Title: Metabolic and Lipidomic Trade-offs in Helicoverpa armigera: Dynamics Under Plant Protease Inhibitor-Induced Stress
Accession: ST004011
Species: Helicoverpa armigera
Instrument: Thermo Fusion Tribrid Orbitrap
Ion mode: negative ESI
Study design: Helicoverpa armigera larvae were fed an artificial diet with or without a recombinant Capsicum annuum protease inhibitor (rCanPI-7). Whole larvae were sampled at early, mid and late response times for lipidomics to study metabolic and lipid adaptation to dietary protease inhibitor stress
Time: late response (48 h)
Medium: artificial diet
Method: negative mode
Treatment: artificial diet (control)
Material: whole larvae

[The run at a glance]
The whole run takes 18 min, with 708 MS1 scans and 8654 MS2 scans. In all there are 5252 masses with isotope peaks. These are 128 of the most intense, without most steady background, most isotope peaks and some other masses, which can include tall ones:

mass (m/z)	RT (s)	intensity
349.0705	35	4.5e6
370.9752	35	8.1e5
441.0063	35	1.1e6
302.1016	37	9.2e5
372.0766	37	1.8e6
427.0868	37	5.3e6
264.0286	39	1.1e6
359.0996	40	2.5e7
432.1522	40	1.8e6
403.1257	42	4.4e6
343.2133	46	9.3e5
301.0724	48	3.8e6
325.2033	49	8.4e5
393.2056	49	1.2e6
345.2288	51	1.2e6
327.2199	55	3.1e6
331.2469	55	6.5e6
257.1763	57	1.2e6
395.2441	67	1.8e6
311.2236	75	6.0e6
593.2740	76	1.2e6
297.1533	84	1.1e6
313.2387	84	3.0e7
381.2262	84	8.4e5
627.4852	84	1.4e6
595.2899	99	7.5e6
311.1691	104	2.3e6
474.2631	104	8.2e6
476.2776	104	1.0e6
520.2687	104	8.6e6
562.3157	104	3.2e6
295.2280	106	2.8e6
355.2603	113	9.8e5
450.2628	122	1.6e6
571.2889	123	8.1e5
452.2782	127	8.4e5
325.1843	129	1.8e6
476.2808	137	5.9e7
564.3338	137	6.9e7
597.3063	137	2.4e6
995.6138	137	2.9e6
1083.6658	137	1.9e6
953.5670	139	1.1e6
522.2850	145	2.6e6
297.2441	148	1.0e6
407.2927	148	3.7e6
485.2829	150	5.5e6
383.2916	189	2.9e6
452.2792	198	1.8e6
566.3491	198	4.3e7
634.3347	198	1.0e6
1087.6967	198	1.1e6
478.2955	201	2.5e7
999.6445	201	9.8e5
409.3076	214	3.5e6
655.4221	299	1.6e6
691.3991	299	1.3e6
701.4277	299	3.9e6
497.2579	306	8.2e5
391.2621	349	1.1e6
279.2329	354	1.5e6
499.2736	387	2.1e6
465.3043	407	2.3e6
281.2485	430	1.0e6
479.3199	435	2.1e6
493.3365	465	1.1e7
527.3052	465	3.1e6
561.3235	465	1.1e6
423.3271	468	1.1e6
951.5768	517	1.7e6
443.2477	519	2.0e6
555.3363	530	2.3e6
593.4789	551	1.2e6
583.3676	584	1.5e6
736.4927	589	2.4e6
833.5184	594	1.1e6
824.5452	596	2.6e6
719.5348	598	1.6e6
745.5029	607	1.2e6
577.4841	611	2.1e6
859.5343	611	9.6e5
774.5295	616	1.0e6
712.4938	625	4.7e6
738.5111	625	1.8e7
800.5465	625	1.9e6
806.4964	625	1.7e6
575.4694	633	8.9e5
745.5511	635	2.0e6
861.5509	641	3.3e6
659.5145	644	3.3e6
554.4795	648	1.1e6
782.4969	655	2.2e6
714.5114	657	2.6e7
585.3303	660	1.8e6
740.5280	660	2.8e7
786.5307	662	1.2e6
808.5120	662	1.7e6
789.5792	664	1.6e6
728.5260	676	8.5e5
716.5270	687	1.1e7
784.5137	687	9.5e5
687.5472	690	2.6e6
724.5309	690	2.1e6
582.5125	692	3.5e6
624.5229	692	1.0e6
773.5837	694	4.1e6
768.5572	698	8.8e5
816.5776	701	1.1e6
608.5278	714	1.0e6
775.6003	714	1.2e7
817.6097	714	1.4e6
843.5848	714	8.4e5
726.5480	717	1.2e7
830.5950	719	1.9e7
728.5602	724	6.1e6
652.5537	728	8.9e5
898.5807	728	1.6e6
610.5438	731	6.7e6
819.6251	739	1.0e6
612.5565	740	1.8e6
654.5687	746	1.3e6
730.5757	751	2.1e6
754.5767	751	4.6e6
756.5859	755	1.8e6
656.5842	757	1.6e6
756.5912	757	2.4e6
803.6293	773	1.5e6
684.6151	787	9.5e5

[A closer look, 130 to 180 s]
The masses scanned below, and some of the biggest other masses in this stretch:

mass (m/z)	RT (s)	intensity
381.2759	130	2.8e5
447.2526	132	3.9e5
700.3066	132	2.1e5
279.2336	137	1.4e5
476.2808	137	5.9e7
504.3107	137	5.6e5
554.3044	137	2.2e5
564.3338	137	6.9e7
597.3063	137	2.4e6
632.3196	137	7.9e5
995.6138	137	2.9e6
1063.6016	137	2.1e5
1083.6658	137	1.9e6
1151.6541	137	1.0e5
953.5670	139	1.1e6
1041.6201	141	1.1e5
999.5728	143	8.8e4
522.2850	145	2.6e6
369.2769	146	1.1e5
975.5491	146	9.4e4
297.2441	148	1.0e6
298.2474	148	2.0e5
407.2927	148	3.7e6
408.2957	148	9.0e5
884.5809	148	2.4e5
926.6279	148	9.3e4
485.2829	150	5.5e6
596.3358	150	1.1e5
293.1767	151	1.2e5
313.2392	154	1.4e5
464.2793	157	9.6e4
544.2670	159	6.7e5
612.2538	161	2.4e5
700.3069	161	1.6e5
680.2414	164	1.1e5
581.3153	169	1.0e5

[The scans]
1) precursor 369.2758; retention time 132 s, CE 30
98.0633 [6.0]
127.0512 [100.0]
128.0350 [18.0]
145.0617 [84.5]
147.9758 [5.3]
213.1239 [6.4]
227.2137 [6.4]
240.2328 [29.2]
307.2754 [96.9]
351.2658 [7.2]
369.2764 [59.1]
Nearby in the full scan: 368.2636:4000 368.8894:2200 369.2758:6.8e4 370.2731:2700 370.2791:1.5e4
Likely formula C20H38N2O4 ([M-H]-, ion C20H37N2O4-).
Ranked candidates for C20H38N2O4 [M-H]-:
5-amino-5-oxo-2-(pentadecanoylamino)pentanoic acid, CCCCCCCCCCCCCCC(=O)NC(CCC(N)=O)C(=O)O (in silico), p=17%
other, p=83%
Peak formulas, by exact mass:
127.0512: C5H7N2O2-
128.0350: C5H6NO3-
145.0617: C5H9N2O3-
213.1239: C10H17N2O3-
227.2137: C13H27N2O-
240.2328: C15H30NO-
307.2754: C19H35N2O- (loss of CH2O3)
351.2658: C20H35N2O3- (loss of H2O)
369.2764: C20H37N2O4- (precursor)

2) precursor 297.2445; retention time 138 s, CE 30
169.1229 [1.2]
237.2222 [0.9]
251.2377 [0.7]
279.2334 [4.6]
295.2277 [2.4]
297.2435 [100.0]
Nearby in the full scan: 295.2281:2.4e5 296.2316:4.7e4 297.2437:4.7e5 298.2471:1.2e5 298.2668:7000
The ion is C18H33O3-. Likely class: Fatty Acyls.
Peak formulas, by exact mass:
169.1229: C10H17O2-
237.2222: C16H29O- (loss of C2H4O2)
251.2377: C17H31O- (loss of CH2O2)
279.2334: C18H31O2- (loss of H2O)
297.2435: C18H33O3- (precursor)

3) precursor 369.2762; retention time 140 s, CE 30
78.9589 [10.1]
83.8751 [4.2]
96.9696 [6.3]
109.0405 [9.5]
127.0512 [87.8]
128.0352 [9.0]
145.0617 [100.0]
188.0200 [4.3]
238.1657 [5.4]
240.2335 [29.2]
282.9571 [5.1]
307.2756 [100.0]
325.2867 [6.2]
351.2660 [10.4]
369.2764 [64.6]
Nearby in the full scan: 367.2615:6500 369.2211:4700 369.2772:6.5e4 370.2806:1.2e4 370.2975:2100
Likely formula C20H38N2O4 ([M-H]-, ion C20H37N2O4-). Likely class: Carboxylic acids and derivatives.
Ranked candidates for C20H38N2O4 [M-H]-:
5-amino-5-oxo-2-(pentadecanoylamino)pentanoic acid, CCCCCCCCCCCCCCC(=O)NC(CCC(N)=O)C(=O)O (in silico), p=17%
other, p=83%
Peak formulas, by exact mass:
109.0405: C5H5N2O-
127.0512: C5H7N2O2-
128.0352: C5H6NO3-
145.0617: C5H9N2O3-
240.2335: C15H30NO-
307.2756: C19H35N2O- (loss of CH2O3)
325.2867: C19H37N2O2- (loss of CO2)
351.2660: C20H35N2O3- (loss of H2O)
369.2764: C20H37N2O4- (precursor)

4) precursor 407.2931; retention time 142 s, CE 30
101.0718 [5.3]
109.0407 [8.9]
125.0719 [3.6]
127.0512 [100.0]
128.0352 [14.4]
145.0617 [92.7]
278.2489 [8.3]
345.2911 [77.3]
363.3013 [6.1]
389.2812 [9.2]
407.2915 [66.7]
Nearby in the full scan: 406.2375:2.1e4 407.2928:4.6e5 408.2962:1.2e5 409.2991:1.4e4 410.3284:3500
Likely formula C23H40N2O4 ([M-H]-, ion C23H39N2O4-). Likely class: Carboxylic acids and derivatives.
Peak formulas, by exact mass:
101.0718: C4H9N2O-
109.0407: C5H5N2O-
127.0512: C5H7N2O2-
128.0352: C5H6NO3-
145.0617: C5H9N2O3-
278.2489: C18H32NO-
345.2911: C22H37N2O- (loss of CH2O3)
363.3013: C22H39N2O2- (loss of CO2)
389.2812: C23H37N2O3- (loss of H2O)
407.2915: C23H39N2O4- (precursor)

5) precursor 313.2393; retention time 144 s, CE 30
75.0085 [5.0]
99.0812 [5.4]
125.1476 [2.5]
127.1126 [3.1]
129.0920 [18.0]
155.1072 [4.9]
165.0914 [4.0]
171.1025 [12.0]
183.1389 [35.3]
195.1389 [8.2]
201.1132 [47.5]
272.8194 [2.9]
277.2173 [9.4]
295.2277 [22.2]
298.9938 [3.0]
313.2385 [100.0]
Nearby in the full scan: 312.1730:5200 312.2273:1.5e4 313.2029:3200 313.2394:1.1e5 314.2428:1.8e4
Likely formula C18H34O4 ([M-H]-, ion C18H33O4-). Likely class: Fatty Acyls.
Peak formulas, by exact mass:
75.0085: C2H3O3-
99.0812: C6H11O-
127.1126: C8H15O-
129.0920: C7H13O2-
155.1072: C9H15O2-
165.0914: C10H13O2-
171.1025: C9H15O3-
183.1389: C11H19O2-
195.1389: C12H19O2-
201.1132: C10H17O4-
277.2173: C18H29O2- (loss of 2 H2O)
295.2277: C18H31O3- (loss of H2O)
313.2385: C18H33O4- (precursor)

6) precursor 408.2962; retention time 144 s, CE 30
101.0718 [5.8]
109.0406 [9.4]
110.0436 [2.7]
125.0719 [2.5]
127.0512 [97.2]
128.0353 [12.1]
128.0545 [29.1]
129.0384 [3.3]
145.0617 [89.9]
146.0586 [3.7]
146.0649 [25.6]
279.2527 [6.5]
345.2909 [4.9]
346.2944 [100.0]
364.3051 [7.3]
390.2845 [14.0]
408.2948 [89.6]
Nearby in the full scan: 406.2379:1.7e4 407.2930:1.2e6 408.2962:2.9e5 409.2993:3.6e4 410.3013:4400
The ion is C23H39N2O4-. What was isolated is the M+1 isotope of that ion.

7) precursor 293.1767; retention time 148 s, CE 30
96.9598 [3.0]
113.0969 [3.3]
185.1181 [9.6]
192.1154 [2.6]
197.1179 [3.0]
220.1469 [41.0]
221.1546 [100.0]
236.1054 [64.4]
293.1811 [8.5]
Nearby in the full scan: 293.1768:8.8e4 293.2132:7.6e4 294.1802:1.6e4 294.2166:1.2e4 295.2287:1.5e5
The ion is best explained as C17H25O4-.
Peak formulas, by exact mass:
185.1181: C10H17O3-
220.1469: C14H20O2-•
221.1546: C14H21O2- (loss of C3H4O2)
236.1054: C13H16O4-•

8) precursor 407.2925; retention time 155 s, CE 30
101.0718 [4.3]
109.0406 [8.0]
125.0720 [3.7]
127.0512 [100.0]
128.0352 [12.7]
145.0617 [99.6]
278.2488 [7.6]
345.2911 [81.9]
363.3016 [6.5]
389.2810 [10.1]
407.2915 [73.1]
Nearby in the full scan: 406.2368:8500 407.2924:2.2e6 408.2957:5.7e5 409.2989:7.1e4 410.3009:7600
The ion is C23H39N2O4-. Likely class: Carboxylic acids and derivatives.
Peak formulas, by exact mass:
101.0718: C4H9N2O-
109.0406: C5H5N2O-
127.0512: C5H7N2O2-
128.0352: C5H6NO3-
145.0617: C5H9N2O3-
278.2488: C18H32NO-
345.2911: C22H37N2O- (loss of CH2O3)
363.3016: C22H39N2O2- (loss of CO2)
389.2810: C23H37N2O3- (loss of H2O)
407.2915: C23H39N2O4- (precursor)

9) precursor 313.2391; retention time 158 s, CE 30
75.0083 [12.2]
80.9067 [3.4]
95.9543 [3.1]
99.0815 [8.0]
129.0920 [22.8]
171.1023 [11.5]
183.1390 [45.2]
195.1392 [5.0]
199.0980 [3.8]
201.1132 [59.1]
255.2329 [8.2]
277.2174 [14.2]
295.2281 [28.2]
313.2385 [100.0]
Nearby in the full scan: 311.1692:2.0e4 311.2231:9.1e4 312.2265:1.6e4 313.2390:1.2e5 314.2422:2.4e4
Likely formula C18H34O4 ([M-H]-, ion C18H33O4-). Likely class: Fatty Acyls.
Peak formulas, by exact mass:
75.0083: C2H3O3-
99.0815: C6H11O-
129.0920: C7H13O2-
171.1023: C9H15O3-
183.1390: C11H19O2-
195.1392: C12H19O2-
199.0980: C10H15O4-
201.1132: C10H17O4-
255.2329: C16H31O2- (loss of C2H2O2)
277.2174: C18H29O2- (loss of 2 H2O)
295.2281: C18H31O3- (loss of H2O)
313.2385: C18H33O4- (precursor)

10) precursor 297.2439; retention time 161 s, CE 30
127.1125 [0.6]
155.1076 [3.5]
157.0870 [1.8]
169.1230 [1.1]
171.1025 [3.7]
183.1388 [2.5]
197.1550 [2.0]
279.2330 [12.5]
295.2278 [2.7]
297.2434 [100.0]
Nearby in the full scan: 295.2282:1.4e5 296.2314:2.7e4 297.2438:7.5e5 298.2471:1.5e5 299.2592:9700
The ion is C18H33O3-. Likely class: Fatty Acyls. May be an in-source fragment.
Peak formulas, by exact mass:
127.1125: C8H15O-
155.1076: C9H15O2-
157.0870: C8H13O3-
169.1230: C10H17O2-
171.1025: C9H15O3-
183.1388: C11H19O2-
197.1550: C12H21O2-
279.2330: C18H31O2- (loss of H2O)
297.2434: C18H33O3- (precursor)

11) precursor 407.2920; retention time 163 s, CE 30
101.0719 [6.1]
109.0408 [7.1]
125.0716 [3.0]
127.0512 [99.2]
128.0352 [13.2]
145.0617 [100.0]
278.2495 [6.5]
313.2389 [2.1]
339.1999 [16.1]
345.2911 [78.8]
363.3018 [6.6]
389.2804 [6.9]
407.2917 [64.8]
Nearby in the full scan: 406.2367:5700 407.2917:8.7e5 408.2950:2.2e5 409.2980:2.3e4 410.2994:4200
Likely formula C23H40N2O4 ([M-H]-, ion C23H39N2O4-).
Peak formulas, by exact mass:
101.0719: C4H9N2O-
109.0408: C5H5N2O-
127.0512: C5H7N2O2-
128.0352: C5H6NO3-
145.0617: C5H9N2O3-
278.2495: C18H32NO-
345.2911: C22H37N2O- (loss of CH2O3)
363.3018: C22H39N2O2- (loss of CO2)
389.2804: C23H37N2O3- (loss of H2O)
407.2917: C23H39N2O4- (precursor)

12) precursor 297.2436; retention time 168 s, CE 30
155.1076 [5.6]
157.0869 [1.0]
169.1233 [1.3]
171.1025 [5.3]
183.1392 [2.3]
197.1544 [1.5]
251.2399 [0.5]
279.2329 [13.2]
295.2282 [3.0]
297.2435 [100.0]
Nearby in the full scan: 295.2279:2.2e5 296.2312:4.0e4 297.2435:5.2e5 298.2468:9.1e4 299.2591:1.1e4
The ion is C18H33O3-. Likely class: Fatty Acyls.
Peak formulas, by exact mass:
155.1076: C9H15O2-
157.0869: C8H13O3-
169.1233: C10H17O2-
171.1025: C9H15O3-
183.1392: C11H19O2-
197.1544: C12H21O2-
279.2329: C18H31O2- (loss of H2O)
297.2435: C18H33O3- (precursor)

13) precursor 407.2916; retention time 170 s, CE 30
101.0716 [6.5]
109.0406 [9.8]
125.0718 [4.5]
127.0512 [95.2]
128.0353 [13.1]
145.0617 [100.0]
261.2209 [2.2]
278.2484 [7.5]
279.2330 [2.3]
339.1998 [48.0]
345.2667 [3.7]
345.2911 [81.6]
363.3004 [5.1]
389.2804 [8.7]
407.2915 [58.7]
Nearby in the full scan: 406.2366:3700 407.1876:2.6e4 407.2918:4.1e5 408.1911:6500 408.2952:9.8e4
Likely formula C23H40N2O4 ([M-H]-, ion C23H39N2O4-). Likely class: Carboxylic acids and derivatives.
Peak formulas, by exact mass:
101.0716: C4H9N2O-
109.0406: C5H5N2O-
125.0718: C6H9N2O-
127.0512: C5H7N2O2-
128.0353: C5H6NO3-
145.0617: C5H9N2O3-
278.2484: C18H32NO-
345.2911: C22H37N2O- (loss of CH2O3)
363.3004: C22H39N2O2- (loss of CO2)
389.2804: C23H37N2O3- (loss of H2O)
407.2915: C23H39N2O4- (precursor)

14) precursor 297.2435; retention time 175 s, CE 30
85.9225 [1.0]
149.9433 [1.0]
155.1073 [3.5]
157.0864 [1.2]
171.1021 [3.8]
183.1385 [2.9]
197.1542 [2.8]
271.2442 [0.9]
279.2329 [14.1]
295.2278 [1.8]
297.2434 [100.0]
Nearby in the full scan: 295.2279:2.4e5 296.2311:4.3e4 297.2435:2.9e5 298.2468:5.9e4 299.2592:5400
The ion is C18H33O3-.
Peak formulas, by exact mass:
155.1073: C9H15O2-
157.0864: C8H13O3-
171.1021: C9H15O3-
183.1385: C11H19O2-
197.1542: C12H21O2-
279.2329: C18H31O2- (loss of H2O)
297.2434: C18H33O3- (precursor)

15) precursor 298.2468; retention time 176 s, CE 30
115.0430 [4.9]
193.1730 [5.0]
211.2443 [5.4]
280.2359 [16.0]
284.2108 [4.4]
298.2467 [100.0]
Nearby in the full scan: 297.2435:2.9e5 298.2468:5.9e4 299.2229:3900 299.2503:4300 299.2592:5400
The ion is C18H33O3-. What was isolated is the M+1 isotope of that ion.

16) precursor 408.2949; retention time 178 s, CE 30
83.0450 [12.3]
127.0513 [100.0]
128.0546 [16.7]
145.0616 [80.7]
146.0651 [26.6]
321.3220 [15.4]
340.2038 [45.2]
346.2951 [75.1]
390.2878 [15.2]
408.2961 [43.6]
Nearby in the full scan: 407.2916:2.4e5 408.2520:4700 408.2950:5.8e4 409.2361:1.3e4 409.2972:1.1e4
Probably FA 18:2 amide of glutamine, C23H40N2O4, as [M-H]-. What was isolated is the M+1 isotope of that ion.

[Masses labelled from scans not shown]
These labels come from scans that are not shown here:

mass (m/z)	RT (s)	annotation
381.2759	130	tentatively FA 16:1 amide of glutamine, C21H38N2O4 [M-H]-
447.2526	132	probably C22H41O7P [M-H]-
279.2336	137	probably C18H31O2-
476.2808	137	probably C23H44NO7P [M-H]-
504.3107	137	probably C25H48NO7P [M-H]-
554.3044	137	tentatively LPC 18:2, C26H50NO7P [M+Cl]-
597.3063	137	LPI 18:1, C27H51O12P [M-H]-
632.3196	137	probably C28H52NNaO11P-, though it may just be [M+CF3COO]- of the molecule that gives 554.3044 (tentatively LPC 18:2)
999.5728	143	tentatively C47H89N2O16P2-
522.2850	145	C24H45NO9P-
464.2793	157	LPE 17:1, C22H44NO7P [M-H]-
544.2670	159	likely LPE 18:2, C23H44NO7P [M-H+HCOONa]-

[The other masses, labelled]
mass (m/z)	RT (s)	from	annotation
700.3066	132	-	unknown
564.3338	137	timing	probably [M+HCOO]- of the molecule that gives 554.3044 (tentatively LPC 18:2)
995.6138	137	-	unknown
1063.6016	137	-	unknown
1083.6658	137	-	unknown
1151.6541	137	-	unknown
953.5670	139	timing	probably [2M-H]- of the molecule that gives 476.2808 (C23H44NO7P)
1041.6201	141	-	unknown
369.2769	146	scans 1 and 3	probably C20H38N2O4 [M-H]-
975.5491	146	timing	probably [M+Na-2H]- of the molecule that gives 999.5728 (tentatively C46H88N2O14P2)
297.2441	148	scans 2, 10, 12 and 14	C18H33O3-
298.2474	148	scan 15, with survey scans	probably an isotope peak of 297.2441
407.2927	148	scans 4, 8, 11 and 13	probably C23H40N2O4 [M-H]-
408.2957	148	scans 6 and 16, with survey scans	probably an isotope peak of 407.2927
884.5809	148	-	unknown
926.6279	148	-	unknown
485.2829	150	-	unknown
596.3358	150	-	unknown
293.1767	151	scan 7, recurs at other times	C17H25O4- (perhaps background, or a peak's tail)
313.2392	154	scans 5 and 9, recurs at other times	probably C18H34O4 [M-H]- (perhaps background, or a peak's tail)
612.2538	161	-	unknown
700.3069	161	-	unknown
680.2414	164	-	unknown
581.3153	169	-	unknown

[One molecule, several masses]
- At 137 s, 2 masses probably come from one molecule, tentatively LPC 18:2 (C26H50NO7P): 554.3044 [M+Cl]- and 564.3338 [M+HCOO]-.
- At 137 s, 2 masses probably come from one molecule, C23H44NO7P: 476.2808 [M-H]- and 953.5670 [2M-H]-.
- At 143 s, 2 masses probably come from one molecule, C46H88N2O14P2: 999.5728 [M+HCOO]- and 975.5491 [M+Na-2H]-.